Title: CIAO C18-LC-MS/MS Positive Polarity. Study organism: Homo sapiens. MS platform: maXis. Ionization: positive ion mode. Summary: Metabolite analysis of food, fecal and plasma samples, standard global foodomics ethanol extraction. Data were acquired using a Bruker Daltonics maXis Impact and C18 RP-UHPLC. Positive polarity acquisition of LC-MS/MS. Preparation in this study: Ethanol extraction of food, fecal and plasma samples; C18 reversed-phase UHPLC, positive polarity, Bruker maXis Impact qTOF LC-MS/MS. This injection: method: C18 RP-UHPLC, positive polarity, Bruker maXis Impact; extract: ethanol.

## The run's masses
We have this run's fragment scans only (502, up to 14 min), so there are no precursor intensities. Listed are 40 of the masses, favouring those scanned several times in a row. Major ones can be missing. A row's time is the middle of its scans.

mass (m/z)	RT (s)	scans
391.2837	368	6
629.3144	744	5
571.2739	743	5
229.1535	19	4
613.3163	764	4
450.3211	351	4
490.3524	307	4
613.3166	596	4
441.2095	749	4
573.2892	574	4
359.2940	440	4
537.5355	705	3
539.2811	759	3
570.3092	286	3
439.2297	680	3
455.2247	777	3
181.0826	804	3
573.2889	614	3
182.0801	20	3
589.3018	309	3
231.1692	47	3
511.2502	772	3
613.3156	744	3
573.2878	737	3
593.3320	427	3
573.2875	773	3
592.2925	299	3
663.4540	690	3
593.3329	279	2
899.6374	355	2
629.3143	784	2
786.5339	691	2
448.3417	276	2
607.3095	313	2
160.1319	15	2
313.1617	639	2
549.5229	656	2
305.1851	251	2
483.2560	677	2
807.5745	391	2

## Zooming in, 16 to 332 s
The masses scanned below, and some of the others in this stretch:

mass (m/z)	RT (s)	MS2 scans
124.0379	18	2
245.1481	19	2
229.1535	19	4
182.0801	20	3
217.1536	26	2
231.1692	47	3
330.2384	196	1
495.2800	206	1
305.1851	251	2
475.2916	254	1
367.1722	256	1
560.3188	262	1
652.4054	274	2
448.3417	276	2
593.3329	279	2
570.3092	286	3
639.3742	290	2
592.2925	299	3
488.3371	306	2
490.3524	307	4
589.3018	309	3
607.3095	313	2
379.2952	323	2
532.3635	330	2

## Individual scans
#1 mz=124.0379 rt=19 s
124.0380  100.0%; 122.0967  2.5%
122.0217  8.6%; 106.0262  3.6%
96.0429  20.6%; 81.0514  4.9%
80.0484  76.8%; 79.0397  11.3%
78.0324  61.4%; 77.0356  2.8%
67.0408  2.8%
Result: Precursor loses CO to 96.0429, CO2 to 80.0484, CH2O2 to 78.0324. By mass alone: 80.0484 C5H6N+, 78.0324 C5H4N+. No formula scored well. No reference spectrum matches.

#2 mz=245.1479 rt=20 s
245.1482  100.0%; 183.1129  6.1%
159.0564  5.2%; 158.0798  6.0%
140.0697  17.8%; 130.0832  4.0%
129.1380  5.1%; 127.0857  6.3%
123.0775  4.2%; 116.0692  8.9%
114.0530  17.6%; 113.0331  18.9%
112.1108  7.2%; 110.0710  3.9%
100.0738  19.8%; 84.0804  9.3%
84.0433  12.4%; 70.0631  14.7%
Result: Ion formula C11H21N2O4+; adduct and structure open. Confidence 0.92.
Fragment ions:
  84.0433: C4H6NO+
  84.0804: C5H10N+
  112.1108: C7H14N+
  113.0331: C4H5N2O2+
  114.0530: C5H8NO2+
  116.0692: C5H10NO2+
  127.0857: C6H11N2O+
  129.1380: C7H17N2+
  140.0697: C7H10NO2+
  158.0798: C7H12NO3+ loss of C4H9NO
  245.1482: C11H21N2O4+ precursor

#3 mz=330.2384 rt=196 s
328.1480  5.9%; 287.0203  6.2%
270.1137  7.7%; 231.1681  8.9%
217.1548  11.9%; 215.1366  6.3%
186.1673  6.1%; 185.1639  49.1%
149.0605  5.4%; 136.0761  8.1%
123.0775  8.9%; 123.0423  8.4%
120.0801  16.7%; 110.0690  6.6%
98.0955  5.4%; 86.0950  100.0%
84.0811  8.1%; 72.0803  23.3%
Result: Likely formula C16H31N3O4 ([M+H]+, ion C16H32N3O4+). Confidence 0.95.
Ranked candidates for C16H31N3O4 [M+H]+:
  11% Leu-Val-Val, CC(C)CC(N)C(=O)NC(C(=O)NC(C(=O)O)C(C)C)C(C)C
  5% Ile-Val-Val, CCC(C)C(N)C(=O)NC(C(=O)NC(C(=O)O)C(C)C)C(C)C
  5% Val-Ile-Val, CCC(C)C(NC(=O)C(N)C(C)C)C(=O)NC(C(=O)O)C(C)C
  3% Val-Leu-Val, CC(C)CC(NC(=O)C(N)C(C)C)C(=O)NC(C(=O)O)C(C)C
  76% other
Fragment ions:
  72.0803: C4H10N+
  86.0950: C5H12N+
  98.0955: C6H12N+
  120.0801: C8H10N+
  185.1639: C10H21N2O+
  215.1366: C10H19N2O3+
  217.1548: C13H19N3+•
  231.1681: C11H23N2O3+ loss of C5H9NO

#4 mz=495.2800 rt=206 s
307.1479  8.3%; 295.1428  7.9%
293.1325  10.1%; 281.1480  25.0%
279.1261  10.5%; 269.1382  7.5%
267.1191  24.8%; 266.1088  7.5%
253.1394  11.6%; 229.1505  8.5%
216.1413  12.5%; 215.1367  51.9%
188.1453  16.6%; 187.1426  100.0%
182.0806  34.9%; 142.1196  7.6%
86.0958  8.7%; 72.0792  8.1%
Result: Ion formula probably C24H39N4O7+. Confidence 0.77.
Fragment ions:
  72.0792: C4H10N+
  86.0958: C5H12N+
  182.0806: C9H12NO3+
  187.1426: C9H19N2O2+
  215.1367: C10H19N2O3+
  253.1394: C12H19N3O3+•
  269.1382: C15H17N4O+
  279.1261: C9H19N4O6+
  281.1480: C14H21N2O4+
  293.1325: C11H21N2O7+
  307.1479: C12H23N2O7+

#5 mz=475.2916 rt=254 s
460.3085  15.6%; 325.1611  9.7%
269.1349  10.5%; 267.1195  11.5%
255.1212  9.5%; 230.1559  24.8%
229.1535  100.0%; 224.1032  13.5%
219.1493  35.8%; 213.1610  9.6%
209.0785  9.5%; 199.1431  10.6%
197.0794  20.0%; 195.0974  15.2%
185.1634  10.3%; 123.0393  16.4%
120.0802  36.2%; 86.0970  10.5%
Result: Ion formula probably C25H39N4O5+. A better scan would help confirm this. Confidence 0.66.
Fragment ions:
  120.0802: C8H10N+
  185.1634: C10H21N2O+
  199.1431: C10H19N2O2+
  213.1610: C16H21+
  229.1535: C11H21N2O3+
  267.1195: C14H19O5+

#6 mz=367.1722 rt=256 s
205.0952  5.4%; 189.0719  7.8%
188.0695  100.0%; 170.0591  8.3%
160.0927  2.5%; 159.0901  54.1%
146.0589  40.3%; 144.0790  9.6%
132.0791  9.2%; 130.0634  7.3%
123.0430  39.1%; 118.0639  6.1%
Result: Ion formula probably C17H28NaO7+. This spectrum alone may not be enough to confirm it.

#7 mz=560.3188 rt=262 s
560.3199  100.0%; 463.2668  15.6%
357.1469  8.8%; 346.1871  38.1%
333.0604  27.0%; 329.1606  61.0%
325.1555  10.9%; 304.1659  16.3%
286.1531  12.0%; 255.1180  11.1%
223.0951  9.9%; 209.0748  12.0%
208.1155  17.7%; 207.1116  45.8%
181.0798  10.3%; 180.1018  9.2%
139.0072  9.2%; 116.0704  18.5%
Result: By mass alone: 116.0704 C5H10NO2+. No formula scored well. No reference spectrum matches.

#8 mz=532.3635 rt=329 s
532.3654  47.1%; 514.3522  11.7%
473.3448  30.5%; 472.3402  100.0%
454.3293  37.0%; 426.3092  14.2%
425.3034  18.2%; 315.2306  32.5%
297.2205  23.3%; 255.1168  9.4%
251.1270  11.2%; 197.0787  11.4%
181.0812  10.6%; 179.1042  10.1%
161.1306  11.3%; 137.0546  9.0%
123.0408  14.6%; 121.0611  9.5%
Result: Precursor loses C2H4O2 to 472.3402. By mass alone: 161.1306 C12H17+. No formula scored well. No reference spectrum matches.

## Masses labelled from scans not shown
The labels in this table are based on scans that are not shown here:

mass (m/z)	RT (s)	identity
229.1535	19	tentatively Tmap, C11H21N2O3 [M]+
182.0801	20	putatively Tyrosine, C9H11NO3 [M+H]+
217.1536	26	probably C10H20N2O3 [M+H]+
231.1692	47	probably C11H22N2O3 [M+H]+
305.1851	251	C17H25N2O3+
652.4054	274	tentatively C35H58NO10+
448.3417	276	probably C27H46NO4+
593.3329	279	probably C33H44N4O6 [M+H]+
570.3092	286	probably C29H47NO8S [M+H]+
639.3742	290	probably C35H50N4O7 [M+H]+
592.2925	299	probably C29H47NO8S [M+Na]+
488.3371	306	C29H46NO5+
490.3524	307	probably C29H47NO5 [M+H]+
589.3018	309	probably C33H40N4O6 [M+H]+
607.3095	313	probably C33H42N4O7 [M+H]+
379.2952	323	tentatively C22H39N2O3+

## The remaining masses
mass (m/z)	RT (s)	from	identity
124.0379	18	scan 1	unknown
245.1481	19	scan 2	C11H21N2O4+
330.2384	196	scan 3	probably C16H31N3O4 [M+H]+
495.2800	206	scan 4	tentatively C24H39N4O7+
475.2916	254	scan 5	tentatively C25H39N4O5+
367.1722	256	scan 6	tentatively C17H28NaO7+
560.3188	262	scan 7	unknown
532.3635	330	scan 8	unknown